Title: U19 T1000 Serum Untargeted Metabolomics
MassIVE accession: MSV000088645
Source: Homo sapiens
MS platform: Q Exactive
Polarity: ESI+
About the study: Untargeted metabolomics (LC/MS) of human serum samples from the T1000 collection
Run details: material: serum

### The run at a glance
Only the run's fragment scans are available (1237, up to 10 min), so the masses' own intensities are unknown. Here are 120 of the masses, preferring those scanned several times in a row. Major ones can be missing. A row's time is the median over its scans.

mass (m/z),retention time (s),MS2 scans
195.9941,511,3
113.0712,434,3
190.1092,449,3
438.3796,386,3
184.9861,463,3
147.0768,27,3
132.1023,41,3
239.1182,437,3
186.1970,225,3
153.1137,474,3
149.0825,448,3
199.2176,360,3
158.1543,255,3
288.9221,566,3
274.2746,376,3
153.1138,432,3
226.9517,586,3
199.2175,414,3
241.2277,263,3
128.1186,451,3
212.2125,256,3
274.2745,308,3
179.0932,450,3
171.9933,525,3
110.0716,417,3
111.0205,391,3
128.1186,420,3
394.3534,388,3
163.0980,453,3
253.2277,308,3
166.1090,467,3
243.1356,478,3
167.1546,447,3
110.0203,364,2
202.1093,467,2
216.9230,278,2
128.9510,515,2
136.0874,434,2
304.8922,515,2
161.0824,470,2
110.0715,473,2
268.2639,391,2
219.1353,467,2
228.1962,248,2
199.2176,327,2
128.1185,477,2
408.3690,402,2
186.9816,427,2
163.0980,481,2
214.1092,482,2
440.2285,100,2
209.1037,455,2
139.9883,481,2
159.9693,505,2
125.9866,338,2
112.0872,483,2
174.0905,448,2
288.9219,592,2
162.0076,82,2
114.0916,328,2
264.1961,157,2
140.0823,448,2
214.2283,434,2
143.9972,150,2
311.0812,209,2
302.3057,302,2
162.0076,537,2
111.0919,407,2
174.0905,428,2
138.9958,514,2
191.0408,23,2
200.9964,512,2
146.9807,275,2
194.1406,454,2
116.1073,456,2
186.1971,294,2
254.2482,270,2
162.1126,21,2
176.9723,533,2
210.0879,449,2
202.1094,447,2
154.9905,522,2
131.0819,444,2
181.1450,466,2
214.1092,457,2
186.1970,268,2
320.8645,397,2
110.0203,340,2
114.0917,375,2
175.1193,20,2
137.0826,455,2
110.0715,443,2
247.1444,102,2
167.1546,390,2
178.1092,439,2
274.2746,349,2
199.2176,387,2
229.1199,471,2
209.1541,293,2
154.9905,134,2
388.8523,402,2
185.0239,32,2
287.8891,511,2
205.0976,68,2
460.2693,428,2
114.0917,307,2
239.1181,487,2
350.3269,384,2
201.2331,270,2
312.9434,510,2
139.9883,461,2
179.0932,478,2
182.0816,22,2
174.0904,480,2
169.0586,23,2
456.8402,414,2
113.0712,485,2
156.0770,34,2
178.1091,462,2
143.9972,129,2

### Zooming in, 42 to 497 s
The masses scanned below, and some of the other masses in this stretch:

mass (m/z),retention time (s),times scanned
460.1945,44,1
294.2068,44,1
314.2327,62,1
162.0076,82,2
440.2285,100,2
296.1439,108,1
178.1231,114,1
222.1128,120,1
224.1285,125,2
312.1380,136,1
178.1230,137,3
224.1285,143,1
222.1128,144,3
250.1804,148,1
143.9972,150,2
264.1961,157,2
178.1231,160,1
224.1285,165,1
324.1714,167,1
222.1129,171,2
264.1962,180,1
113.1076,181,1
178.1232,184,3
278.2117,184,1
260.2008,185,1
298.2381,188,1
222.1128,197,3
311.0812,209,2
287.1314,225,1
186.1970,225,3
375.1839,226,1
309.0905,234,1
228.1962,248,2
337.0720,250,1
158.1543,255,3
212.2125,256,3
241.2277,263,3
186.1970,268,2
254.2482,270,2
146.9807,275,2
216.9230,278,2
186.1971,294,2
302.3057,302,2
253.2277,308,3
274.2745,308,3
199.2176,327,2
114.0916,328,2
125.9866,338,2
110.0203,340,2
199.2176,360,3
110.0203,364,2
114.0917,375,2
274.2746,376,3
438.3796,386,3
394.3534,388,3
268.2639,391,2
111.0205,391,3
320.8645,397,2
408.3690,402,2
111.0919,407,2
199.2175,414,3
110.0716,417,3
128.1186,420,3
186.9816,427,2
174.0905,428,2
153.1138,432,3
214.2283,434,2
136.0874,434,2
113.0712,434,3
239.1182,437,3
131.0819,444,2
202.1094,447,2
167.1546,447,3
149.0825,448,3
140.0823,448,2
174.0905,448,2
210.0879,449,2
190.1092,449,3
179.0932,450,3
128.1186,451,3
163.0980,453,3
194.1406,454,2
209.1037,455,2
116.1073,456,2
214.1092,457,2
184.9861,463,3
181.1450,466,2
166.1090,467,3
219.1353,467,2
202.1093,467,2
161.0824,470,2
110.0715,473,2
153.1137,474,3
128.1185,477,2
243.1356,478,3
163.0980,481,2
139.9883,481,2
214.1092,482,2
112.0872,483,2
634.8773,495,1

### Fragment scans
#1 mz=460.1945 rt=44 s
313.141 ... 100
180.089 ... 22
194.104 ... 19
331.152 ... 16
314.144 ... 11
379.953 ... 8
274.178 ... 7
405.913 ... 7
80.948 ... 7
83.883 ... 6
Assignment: Best structure, with high confidence: 5-methyltetrahydrofolic acid, CN1c2c(nc(N)[nH]c2=O)NCC1CNc1ccc(C(=O)NC(CCC(=O)O)C(=O)O)cc1 (C20H25N7O6, [M+H]+). Estimated probability 0.92.
Ranked candidates for C20H25N7O6 [M+H]+:
92% 5-methyltetrahydrofolic acid, CN1c2c(nc(N)[nH]c2=O)NCC1CNc1ccc(C(=O)NC(CCC(=O)O)C(=O)O)cc1
8% something else
Peaks:
180.089 = C7H10N5O+
194.104 = C8H12N5O+
274.178 = C13H20N7+
313.141 = C15H17N6O2+
331.152 = C15H19N6O3+

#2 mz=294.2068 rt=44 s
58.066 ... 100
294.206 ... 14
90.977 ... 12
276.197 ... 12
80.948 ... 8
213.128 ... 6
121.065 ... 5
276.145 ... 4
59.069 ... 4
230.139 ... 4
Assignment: Ion C17H28NO3+, likely [M+H]+ of C17H27NO3; structure open. Estimated probability 0.99.
Ranked candidates for C17H27NO3 [M+H]+:
5% COc1ccc(C(CN(C)C)C2(O)CCCC(O)C2)cc1
4% Venlafaxine N-Oxide, COc1ccc(C(C[N+](C)(C)[O-])C2(O)CCCCC2)cc1
3% CC1=C2CCC(C)(O)C2C2OC(=O)C(CN(C)C)C2CC1
88% something else
Peaks:
58.066 = C3H8N+
121.065 = C8H9O+
213.128 = C15H17O+
276.197 = C17H26NO2+ loss of H2O
294.206 = precursor

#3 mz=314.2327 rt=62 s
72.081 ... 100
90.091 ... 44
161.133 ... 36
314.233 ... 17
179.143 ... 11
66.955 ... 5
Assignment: Composition C17H32NO4+; not identified further. Estimated probability 1.00.
Peaks:
72.081 = C4H10N+
90.091 = C4H12NO+
161.133 = C12H17+
179.143 = C12H19O+
314.233 = precursor

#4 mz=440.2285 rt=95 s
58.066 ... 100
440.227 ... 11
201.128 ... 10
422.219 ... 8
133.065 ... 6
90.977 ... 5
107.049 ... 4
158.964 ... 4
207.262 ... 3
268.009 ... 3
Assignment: Tentatively CN(C)CC(c1ccc(OC2OC(C(=O)O)C(O)C(O)C2O)cc1)C1(O)CCCCC1 or a related isomer (C22H33NO8, [M+H]+). Estimated probability 0.66.
Peaks:
58.066 = C3H8N+
107.049 = C7H7O+
133.065 = C9H9O+
201.128 = C14H17O+
422.219 = C22H32NO7+ loss of H2O
440.227 = precursor

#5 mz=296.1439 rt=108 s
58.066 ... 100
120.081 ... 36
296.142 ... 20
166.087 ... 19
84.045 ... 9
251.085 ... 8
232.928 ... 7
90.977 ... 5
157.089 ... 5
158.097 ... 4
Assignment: [M+H]+ of C14H21N3O2S; best candidate, uncertain: sumatriptan, CNS(=O)(=O)Cc1ccc2[nH]cc(CCN(C)C)c2c1. Estimated probability 0.53.
Ranked candidates for C14H21N3O2S [M+H]+:
53% sumatriptan, CNS(=O)(=O)Cc1ccc2[nH]cc(CCN(C)C)c2c1
47% something else
Peaks:
58.066 = C3H8N+
84.045 = C4H6NO+
120.081 = C8H10N+
158.097 = C11H12N+
166.087 = C9H12NO2+
251.085 = C12H15N2O2S+ loss of C2H7N
296.142 = precursor

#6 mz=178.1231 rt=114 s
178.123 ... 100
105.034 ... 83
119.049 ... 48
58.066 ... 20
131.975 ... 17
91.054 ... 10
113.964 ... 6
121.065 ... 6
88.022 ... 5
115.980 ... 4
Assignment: Composition C11H16NO+; not identified further. Estimated probability 1.00.
Peaks:
58.066 = C3H8N+
91.054 = C7H7+ loss of C4H9NO
105.034 = C7H5O+ loss of C4H11N
119.049 = C8H7O+ loss of C3H9N
121.065 = C8H9O+ loss of C3H7N
178.123 = precursor

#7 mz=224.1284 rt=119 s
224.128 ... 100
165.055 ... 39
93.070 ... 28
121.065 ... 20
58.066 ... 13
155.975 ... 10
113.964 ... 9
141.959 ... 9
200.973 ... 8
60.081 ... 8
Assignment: Composition C12H18NO3+; not identified further. Estimated probability 1.00.
Peaks:
58.066 = C3H8N+
60.081 = C3H10N+
93.070 = C7H9+
121.065 = C8H9O+
165.055 = C9H9O3+ loss of C3H9N
224.128 = precursor

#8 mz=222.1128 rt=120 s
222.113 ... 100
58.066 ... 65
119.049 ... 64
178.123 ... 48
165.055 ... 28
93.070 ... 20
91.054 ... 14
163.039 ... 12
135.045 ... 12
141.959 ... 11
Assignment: Composition C12H16NO3+; not identified further. Estimated probability 1.00.
Peaks:
58.066 = C3H8N+
91.054 = C7H7+
93.070 = C7H9+
119.049 = C8H7O+
135.045 = C8H7O2+ loss of C4H9NO
163.039 = C9H7O3+ loss of C3H9N
165.055 = C9H9O3+ loss of C3H7N
178.123 = C11H16NO+ loss of CO2
222.113 = precursor

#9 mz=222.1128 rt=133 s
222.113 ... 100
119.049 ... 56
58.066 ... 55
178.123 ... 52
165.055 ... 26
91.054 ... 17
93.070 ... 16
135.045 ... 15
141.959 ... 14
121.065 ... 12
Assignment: Composition C12H16NO3+; not identified further. Estimated probability 1.00.
Peaks:
58.066 = C3H8N+
91.054 = C7H7+
93.070 = C7H9+
119.049 = C8H7O+
121.065 = C8H9O+
135.045 = C8H7O2+ loss of C4H9NO
165.055 = C9H9O3+ loss of C3H7N
178.123 = C11H16NO+ loss of CO2
222.113 = precursor

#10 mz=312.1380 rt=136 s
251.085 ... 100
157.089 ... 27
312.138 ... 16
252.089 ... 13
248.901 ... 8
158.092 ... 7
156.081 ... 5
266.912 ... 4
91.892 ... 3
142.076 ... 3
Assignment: Ion C14H22N3O3S+, likely [M+H]+ of C14H21N3O3S; structure open. Estimated probability 0.93.
Ranked candidates for C14H21N3O3S [M+H]+:
48% CNS(=O)(=O)Cc1ccc2[nH]cc(CC[N+](C)(C)[O-])c2c1
52% something else
Peaks:
156.081 = C11H10N+
157.089 = C11H11N+•
251.085 = C12H15N2O2S+ loss of C2H7NO
312.138 = precursor

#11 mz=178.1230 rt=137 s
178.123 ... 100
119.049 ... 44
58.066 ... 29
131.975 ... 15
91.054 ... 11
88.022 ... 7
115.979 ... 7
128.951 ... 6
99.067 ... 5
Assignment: Composition C11H16NO+; not identified further. Estimated probability 0.99.
Ranked candidates for C11H16NO [M]+:
19% (2-formylphenyl)methyl-trimethylazanium, C[N+](C)(C)Cc1ccccc1C=O
9% [(E)-2-(4-hydroxyphenyl)ethenyl]-trimethylazanium, C[N+](C)(C)C=Cc1ccc(O)cc1
5% (3-formylphenyl)methyl-trimethylazanium, C[N+](C)(C)Cc1cccc(C=O)c1
4% trimethyl(phenacyl)azanium, C[N+](C)(C)CC(=O)c1ccccc1
63% something else
Peaks:
58.066 = C3H8N+
91.054 = C7H7+ loss of C4H9NO
119.049 = C8H7O+ loss of C3H9N
178.123 = precursor

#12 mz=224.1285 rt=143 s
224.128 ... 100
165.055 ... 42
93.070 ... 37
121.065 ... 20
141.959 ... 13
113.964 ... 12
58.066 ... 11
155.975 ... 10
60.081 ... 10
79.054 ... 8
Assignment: Composition C12H18NO3+; not identified further. Estimated probability 1.00.
Peaks:
58.066 = C3H8N+
60.081 = C3H10N+
79.054 = C6H7+
93.070 = C7H9+
121.065 = C8H9O+
165.055 = C9H9O3+ loss of C3H9N
224.128 = precursor

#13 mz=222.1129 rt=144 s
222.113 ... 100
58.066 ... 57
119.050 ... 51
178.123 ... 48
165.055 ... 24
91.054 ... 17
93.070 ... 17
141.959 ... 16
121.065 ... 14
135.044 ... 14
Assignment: Composition C12H16NO3+; not identified further. Estimated probability 1.00.
Peaks:
58.066 = C3H8N+
91.054 = C7H7+
93.070 = C7H9+
119.050 = C8H7O+
121.065 = C8H9O+
135.044 = C8H7O2+ loss of C4H9NO
165.055 = C9H9O3+ loss of C3H7N
178.123 = C11H16NO+ loss of CO2
222.113 = precursor

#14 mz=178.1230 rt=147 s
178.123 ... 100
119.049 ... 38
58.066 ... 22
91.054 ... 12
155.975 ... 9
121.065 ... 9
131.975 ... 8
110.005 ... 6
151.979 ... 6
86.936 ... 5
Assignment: Composition C11H16NO+; not identified further. Estimated probability 1.00.
Peaks:
58.066 = C3H8N+
91.054 = C7H7+ loss of C4H9NO
119.049 = C8H7O+ loss of C3H9N
121.065 = C8H9O+ loss of C3H7N
178.123 = precursor

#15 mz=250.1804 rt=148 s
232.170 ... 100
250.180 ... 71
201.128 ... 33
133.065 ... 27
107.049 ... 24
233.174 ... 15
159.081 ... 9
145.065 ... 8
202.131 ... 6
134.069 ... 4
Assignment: [M+H]+, C15H23NO2, CNCC(c1ccc(O)cc1)C1(O)CCCCC1, N,O-Didesvenlafaxine [level 2] Isomers are not excluded.
Peaks:
107.049 = C7H7O+
133.065 = C9H9O+
201.128 = C14H17O+
232.170 = C15H22NO+ loss of H2O
250.180 = precursor

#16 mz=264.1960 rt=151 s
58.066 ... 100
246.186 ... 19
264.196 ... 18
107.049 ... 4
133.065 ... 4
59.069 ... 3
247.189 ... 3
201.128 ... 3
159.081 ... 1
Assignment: [M+H]+, C16H25NO2, CN(C)CC(c1ccc(O)cc1)C1(O)CCCCC1, Desvenlafaxine [level 2].
Peaks:
58.066 = C3H8N+ dimethyliminium
107.049 = C7H7O+
133.065 = C9H9O+
201.128 = C14H17O+
246.186 = C16H24NO+ loss of H2O
264.196 = precursor

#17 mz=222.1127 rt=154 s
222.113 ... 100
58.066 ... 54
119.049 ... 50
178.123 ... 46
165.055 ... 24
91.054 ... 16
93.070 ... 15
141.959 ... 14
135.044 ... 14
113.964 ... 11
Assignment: Composition C12H16NO3+; not identified further. Estimated probability 1.00.
Peaks:
58.066 = C3H8N+
91.054 = C7H7+
93.070 = C7H9+
119.049 = C8H7O+
135.044 = C8H7O2+ loss of C4H9NO
165.055 = C9H9O3+ loss of C3H7N
178.123 = C11H16NO+ loss of CO2
222.113 = precursor

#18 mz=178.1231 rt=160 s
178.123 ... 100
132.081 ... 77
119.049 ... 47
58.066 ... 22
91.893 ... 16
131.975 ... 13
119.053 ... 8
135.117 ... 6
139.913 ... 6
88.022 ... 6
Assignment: Composition C11H16NO+; not identified further. Estimated probability 1.00.
Ranked candidates for C11H16NO [M]+:
40% trimethyl(phenacyl)azanium, C[N+](C)(C)CC(=O)c1ccccc1
27% (2-formylphenyl)methyl-trimethylazanium, C[N+](C)(C)Cc1ccccc1C=O
33% something else
Peaks:
58.066 = C3H8N+
119.049 = C8H7O+ loss of C3H9N
132.081 = C9H10N+ loss of C2H6O
135.117 = C10H15+ loss of HNCO
178.123 = precursor

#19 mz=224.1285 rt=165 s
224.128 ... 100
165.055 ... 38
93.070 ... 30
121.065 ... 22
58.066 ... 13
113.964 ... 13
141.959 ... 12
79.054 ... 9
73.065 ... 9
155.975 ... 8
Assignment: Composition C12H18NO3+; not identified further. Estimated probability 1.00.
Peaks:
58.066 = C3H8N+
73.065 = C4H9O+
79.054 = C6H7+
93.070 = C7H9+
121.065 = C8H9O+
165.055 = C9H9O3+ loss of C3H9N
224.128 = precursor

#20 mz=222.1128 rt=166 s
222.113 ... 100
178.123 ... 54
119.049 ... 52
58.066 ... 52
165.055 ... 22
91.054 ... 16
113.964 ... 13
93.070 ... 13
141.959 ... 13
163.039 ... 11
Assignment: Composition C12H16NO3+; not identified further. Estimated probability 1.00.
Peaks:
58.066 = C3H8N+
91.054 = C7H7+
93.070 = C7H9+
119.049 = C8H7O+
163.039 = C9H7O3+ loss of C3H9N
165.055 = C9H9O3+ loss of C3H7N
178.123 = C11H16NO+ loss of CO2
222.113 = precursor

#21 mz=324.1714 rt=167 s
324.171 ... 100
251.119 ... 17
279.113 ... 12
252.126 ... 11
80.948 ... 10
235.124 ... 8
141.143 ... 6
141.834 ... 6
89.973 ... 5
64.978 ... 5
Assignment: Ion C19H22N3O2+, likely [M+H]+ of C19H21N3O2; structure open. Estimated probability 0.96.
Ranked candidates for C19H21N3O2 [M+H]+:
5% Cc1cccc(-c2nc3ccc(CO)cn3c2CC(=O)N(C)C)c1 (in silico)
4% Cc1ccn2c(CC(=O)N(C)C)c(-c3ccc(CO)cc3)nc2c1 (in silico)
3% Cc1ccc2nc(-c3cccc(C)c3O)c(CC(=O)N(C)C)n2c1 (in silico)
3% Cc1ccc(O)c(-c2nc3ccc(C)cn3c2CC(=O)N(C)C)c1 (in silico)
3% Cc1ccc(-c2nc3cc(CO)ccn3c2CC(=O)N(C)C)cc1 (in silico)
82% something else
Peaks:
235.124 = C16H15N2+ loss of C3H7NO2
251.119 = C16H15N2O+ loss of C3H7NO
252.126 = C16H16N2O+•
279.113 = C17H15N2O2+ loss of C2H7N
324.171 = precursor

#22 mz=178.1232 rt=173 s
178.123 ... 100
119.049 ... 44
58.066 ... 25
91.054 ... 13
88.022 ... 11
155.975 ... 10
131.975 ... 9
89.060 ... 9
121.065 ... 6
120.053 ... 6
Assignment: Composition C11H16NO+; not identified further. Estimated probability 1.00.
Ranked candidates for C11H16NO [M]+:
26% trimethyl(phenacyl)azanium, C[N+](C)(C)CC(=O)c1ccccc1
26% (2-formylphenyl)methyl-trimethylazanium, C[N+](C)(C)Cc1ccccc1C=O
10% (3-formylphenyl)methyl-trimethylazanium, C[N+](C)(C)Cc1cccc(C=O)c1
6% (4-formylphenyl)methyl-trimethylazanium, C[N+](C)(C)Cc1ccc(C=O)cc1
32% something else
Peaks:
58.066 = C3H8N+
91.054 = C7H7+ loss of C4H9NO
119.049 = C8H7O+ loss of C3H9N
121.065 = C8H9O+ loss of C3H7N
178.123 = precursor

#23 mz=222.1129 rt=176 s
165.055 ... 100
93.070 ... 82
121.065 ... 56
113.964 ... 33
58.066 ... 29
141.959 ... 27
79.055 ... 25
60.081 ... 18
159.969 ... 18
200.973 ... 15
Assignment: Ion C12H16NO3+, likely [M+H]+ of C12H15NO3; structure open. Estimated probability 0.78.
Peaks:
58.066 = C3H8N+
60.081 = C3H10N+
79.055 = C6H7+
93.070 = C7H9+
121.065 = C8H9O+
165.055 = C9H9O3+ loss of C3H7N

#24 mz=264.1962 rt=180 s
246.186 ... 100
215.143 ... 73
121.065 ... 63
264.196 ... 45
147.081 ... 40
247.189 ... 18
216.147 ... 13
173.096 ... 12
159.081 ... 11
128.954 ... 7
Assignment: C16H25NO2, [M+H]+: N-Desmethylvenlafaxine or an isomer (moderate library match). CNCC(c1ccc(OC)cc1)C1(O)CCCCC1.
Peaks:
121.065 = C8H9O+
147.081 = C10H11O+
215.143 = C15H19O+
246.186 = C16H24NO+ loss of H2O
264.196 = precursor

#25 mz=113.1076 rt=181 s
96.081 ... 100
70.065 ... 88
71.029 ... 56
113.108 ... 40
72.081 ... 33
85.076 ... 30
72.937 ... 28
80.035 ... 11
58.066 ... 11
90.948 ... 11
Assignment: Composition C6H13N2+; not identified further. Estimated probability 1.00.
Peaks:
58.066 = C3H8N+ loss of C3H5N
70.065 = C4H8N+ loss of C2H5N
72.081 = C4H10N+ loss of C2H3N
85.076 = C4H9N2+ loss of C2H4
96.081 = C6H10N+ loss of NH3
113.108 = precursor

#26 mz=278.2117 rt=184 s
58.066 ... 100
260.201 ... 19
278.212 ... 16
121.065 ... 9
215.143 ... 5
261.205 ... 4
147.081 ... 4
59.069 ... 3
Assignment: C17H27NO2, seen as [M+H]+. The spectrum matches Venlafaxine, COc1ccc(C(CN(C)C)C2(O)CCCCC2)cc1 (MSI level 2). The isomer Zenidolol (Cc1ccc(OCC(O)C(C)NC(C)C)c2c1CCC2) fits about as well.
Peaks:
58.066 = C3H8N+
121.065 = C8H9O+
147.081 = C10H11O+
215.143 = C15H19O+
260.201 = C17H26NO+ loss of H2O
278.212 = precursor

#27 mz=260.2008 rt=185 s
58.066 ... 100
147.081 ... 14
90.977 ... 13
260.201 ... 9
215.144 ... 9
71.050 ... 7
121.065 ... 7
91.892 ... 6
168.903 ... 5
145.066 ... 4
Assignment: Appears at about the same time as scan 26, and together they fit one molecule, C17H27NO2, as [M+H]+ there and [M+H-H2O]+ here. Likely Venlafaxine, COc1ccc(C(CN(C)C)C2(O)CCCCC2)cc1 (C17H27NO2, [M+H-H2O]+). Estimated probability 0.75.
Ranked candidates for C17H27NO2 [M+H-H2O]+:
75% Venlafaxine, COc1ccc(C(CN(C)C)C2(O)CCCCC2)cc1
7% COc1cccc(C2(O)CCC(C)CC2CN(C)C)c1
18% something else
Peaks:
58.066 = C3H8N+ dimethyliminium
71.050 = C4H7O+
121.065 = C8H9O+
145.066 = C10H9O+
147.081 = C10H11O+
215.144 = C15H19O+ loss of C2H7N
260.201 = precursor

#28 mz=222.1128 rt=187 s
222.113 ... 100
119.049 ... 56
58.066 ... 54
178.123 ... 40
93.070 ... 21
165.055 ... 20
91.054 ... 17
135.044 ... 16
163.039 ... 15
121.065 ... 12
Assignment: Composition C12H16NO3+; not identified further. Estimated probability 1.00.
Peaks:
58.066 = C3H8N+
91.054 = C7H7+
93.070 = C7H9+
119.049 = C8H7O+
121.065 = C8H9O+
135.044 = C8H7O2+ loss of C4H9NO
163.039 = C9H7O3+ loss of C3H9N
165.055 = C9H9O3+ loss of C3H7N
178.123 = C11H16NO+ loss of CO2
222.113 = precursor

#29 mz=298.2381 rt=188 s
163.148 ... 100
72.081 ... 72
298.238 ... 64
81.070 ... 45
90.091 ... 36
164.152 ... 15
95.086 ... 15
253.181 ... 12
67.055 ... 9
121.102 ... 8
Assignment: Ion C17H32NO3+, likely [M+H]+ of C17H31NO3; structure open. Estimated probability 0.86.
Peaks:
67.055 = C5H7+
72.081 = C4H10N+
81.070 = C6H9+
90.091 = C4H12NO+
95.086 = C7H11+
121.102 = C9H13+
163.148 = C12H19+
253.181 = C15H25O3+ loss of C2H7N
298.238 = precursor

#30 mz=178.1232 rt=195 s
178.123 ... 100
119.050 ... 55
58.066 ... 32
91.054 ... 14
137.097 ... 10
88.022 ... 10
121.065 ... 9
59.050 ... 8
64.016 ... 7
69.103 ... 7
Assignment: Composition C11H16NO+; not identified further. Estimated probability 1.00.
Ranked candidates for C11H16NO [M]+:
17% (3-formylphenyl)methyl-trimethylazanium, C[N+](C)(C)Cc1cccc(C=O)c1
17% (2-formylphenyl)methyl-trimethylazanium, C[N+](C)(C)Cc1ccccc1C=O
16% trimethyl(phenacyl)azanium, C[N+](C)(C)CC(=O)c1ccccc1
4% (4-formylphenyl)methyl-trimethylazanium, C[N+](C)(C)Cc1ccc(C=O)cc1
46% something else
Peaks:
58.066 = C3H8N+
59.050 = C3H7O+
91.054 = C7H7+ loss of C4H9NO
119.050 = C8H7O+ loss of C3H9N
121.065 = C8H9O+ loss of C3H7N
137.097 = C9H13O+ loss of C2H3N
178.123 = precursor

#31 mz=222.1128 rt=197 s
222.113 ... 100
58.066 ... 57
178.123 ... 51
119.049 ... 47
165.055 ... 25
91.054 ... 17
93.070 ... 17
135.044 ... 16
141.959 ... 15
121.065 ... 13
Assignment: Composition C12H16NO3+; not identified further. Estimated probability 1.00.
Peaks:
58.066 = C3H8N+
91.054 = C7H7+
93.070 = C7H9+
119.049 = C8H7O+
121.065 = C8H9O+
135.044 = C8H7O2+ loss of C4H9NO
165.055 = C9H9O3+ loss of C3H7N
178.123 = C11H16NO+ loss of CO2
222.113 = precursor

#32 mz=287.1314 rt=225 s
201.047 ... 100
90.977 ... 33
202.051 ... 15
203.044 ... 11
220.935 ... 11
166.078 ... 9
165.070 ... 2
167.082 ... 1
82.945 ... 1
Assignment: Best structure, with high confidence: 1-[(4-Chlorophenyl)phenylmethyl]piperazine, Clc1ccc(C(c2ccccc2)N2CCNCC2)cc1 (C17H19ClN2, [M+H]+). Estimated probability 0.97. Likely class: Benzene and substituted derivatives.
Ranked candidates for C17H19ClN2 [M+H]+:
97% 1-[(4-Chlorophenyl)phenylmethyl]piperazine, Clc1ccc(C(c2ccccc2)N2CCNCC2)cc1
3% something else
Peaks:
201.047 = C13H10Cl+ loss of C4H10N2

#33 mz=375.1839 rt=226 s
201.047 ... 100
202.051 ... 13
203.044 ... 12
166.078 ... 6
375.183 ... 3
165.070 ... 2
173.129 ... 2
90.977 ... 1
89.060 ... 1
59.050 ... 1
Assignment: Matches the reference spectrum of Hydroxyzine. Formula C21H27ClN2O2, ion [M+H]+, structure OCCOCCN1CCN(C(c2ccccc2)c2ccc(Cl)cc2)CC1. A positional isomer or stereoisomer could give the same spectrum.
Peaks:
165.070 = C13H9+
173.129 = C8H17N2O2+
201.047 = C13H10Cl+
375.183 = precursor

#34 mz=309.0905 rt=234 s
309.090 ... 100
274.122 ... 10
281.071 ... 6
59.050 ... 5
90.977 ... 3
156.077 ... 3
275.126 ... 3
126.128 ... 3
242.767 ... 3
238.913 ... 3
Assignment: [M+H]+ of C17H13ClN4; best candidate, uncertain: alprazolam, Cc1nnc2n1-c1ccc(Cl)cc1C(c1ccccc1)=NC2.

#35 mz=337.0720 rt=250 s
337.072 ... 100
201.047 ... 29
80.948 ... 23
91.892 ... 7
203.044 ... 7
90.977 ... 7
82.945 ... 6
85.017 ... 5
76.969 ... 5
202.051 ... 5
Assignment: Reads as inorganic or metal-containing ion. Estimated probability 0.65.

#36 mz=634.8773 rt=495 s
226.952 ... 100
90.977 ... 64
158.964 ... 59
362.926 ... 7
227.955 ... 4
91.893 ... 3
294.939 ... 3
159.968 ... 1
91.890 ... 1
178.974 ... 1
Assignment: Reads as salt cluster ion. Estimated probability 0.80.

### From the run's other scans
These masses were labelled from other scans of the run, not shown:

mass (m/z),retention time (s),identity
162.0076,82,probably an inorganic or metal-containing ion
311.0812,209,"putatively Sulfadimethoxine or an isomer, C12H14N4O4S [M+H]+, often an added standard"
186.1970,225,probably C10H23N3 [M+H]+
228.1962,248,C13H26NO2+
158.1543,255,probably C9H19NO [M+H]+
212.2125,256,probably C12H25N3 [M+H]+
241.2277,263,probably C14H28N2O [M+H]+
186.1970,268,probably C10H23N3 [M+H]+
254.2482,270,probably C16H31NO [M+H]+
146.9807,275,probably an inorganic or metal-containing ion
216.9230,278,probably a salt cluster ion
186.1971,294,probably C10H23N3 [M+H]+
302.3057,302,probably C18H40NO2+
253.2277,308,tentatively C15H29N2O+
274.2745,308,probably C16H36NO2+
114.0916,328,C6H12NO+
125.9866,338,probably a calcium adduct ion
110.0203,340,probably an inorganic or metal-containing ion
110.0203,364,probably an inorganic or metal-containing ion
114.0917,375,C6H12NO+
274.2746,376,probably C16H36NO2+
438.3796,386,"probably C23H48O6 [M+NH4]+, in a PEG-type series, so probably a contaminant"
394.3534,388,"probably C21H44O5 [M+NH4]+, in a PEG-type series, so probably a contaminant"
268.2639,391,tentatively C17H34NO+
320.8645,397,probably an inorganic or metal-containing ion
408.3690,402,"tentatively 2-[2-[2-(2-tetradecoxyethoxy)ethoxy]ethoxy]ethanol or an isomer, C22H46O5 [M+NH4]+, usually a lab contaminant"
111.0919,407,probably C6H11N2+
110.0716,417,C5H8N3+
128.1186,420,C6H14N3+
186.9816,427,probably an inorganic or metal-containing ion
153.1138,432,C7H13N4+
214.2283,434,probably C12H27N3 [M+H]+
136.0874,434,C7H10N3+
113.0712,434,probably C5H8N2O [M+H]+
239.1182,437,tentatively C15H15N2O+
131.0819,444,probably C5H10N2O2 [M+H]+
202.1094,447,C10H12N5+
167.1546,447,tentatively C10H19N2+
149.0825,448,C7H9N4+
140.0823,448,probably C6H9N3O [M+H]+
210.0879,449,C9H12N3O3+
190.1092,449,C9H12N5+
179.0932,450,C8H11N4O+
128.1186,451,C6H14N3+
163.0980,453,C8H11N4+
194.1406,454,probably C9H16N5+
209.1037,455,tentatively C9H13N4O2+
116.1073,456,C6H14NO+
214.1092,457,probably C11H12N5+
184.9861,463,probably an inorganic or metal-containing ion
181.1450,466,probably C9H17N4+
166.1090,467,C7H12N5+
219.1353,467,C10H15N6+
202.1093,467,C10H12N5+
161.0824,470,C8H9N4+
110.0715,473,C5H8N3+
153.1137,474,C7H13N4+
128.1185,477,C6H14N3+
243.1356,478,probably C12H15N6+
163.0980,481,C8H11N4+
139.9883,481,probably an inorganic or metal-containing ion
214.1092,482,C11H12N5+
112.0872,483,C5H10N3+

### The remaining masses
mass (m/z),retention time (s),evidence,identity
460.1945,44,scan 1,"5-methyltetrahydrofolic acid, C20H25N7O6 [M+H]+"
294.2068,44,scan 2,probably C17H27NO3 [M+H]+
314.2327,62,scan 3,C17H32NO4+
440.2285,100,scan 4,"tentatively CN(C)CC(c1ccc(OC2OC(C(=O)O)C(O)C(O)C2O)cc1)C1(O)CCCCC1 or an isomer, C22H33NO8 [M+H]+"
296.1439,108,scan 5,"tentatively sumatriptan, C14H21N3O2S [M+H]+"
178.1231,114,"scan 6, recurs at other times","C11H16NO+ (perhaps background, or a peak's tail)"
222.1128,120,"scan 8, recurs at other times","C12H16NO3+ (perhaps background, or a peak's tail)"
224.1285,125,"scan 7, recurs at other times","C12H18NO3+ (perhaps background, or a peak's tail)"
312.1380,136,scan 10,probably C14H21N3O3S [M+H]+
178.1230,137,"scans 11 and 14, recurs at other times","C11H16NO+ (perhaps background, or a peak's tail)"
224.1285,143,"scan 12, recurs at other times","C12H18NO3+ (perhaps background, or a peak's tail)"
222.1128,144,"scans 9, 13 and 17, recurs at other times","C12H16NO3+ (perhaps background, or a peak's tail)"
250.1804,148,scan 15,"putatively N,O-Didesvenlafaxine, C15H23NO2 [M+H]+"
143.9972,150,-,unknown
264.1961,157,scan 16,"putatively Desvenlafaxine, C16H25NO2 [M+H]+"
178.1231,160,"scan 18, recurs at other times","C11H16NO+ (perhaps background, or a peak's tail)"
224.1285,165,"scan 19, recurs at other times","C12H18NO3+ (perhaps background, or a peak's tail)"
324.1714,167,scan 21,probably C19H21N3O2 [M+H]+
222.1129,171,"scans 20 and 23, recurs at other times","probably C12H15NO3 [M+H]+ (perhaps background, or a peak's tail)"
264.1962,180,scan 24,"tentatively N-Desmethylvenlafaxine or an isomer, C16H25NO2 [M+H]+"
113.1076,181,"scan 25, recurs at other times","C6H13N2+ (perhaps background, or a peak's tail)"
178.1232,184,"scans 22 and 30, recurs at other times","C11H16NO+ (perhaps background, or a peak's tail)"
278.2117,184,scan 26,"putatively Venlafaxine or an isomer, C17H27NO2 [M+H]+"
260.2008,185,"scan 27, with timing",probably [M+H-H2O]+ of the molecule that gives 278.2117 (putatively Venlafaxine or an isomer)
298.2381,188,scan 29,probably C17H31NO3 [M+H]+
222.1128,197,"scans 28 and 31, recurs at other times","C12H16NO3+ (perhaps background, or a peak's tail)"
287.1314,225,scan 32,"1-[(4-Chlorophenyl)phenylmethyl]piperazine, C17H19ClN2 [M+H]+"
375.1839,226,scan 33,"putatively Hydroxyzine, C21H27ClN2O2 [M+H]+"
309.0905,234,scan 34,"tentatively alprazolam, C17H13ClN4 [M+H]+"
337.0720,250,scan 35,probably an inorganic or metal-containing ion
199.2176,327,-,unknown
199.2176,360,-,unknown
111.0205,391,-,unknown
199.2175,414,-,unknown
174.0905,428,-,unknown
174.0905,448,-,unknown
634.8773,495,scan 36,probably a salt cluster ion

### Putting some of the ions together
- At 184 s, 2 masses probably come from one molecule, putatively Venlafaxine or an isomer (C17H27NO2): 278.2117 [M+H]+ and 260.2008 [M+H-H2O]+.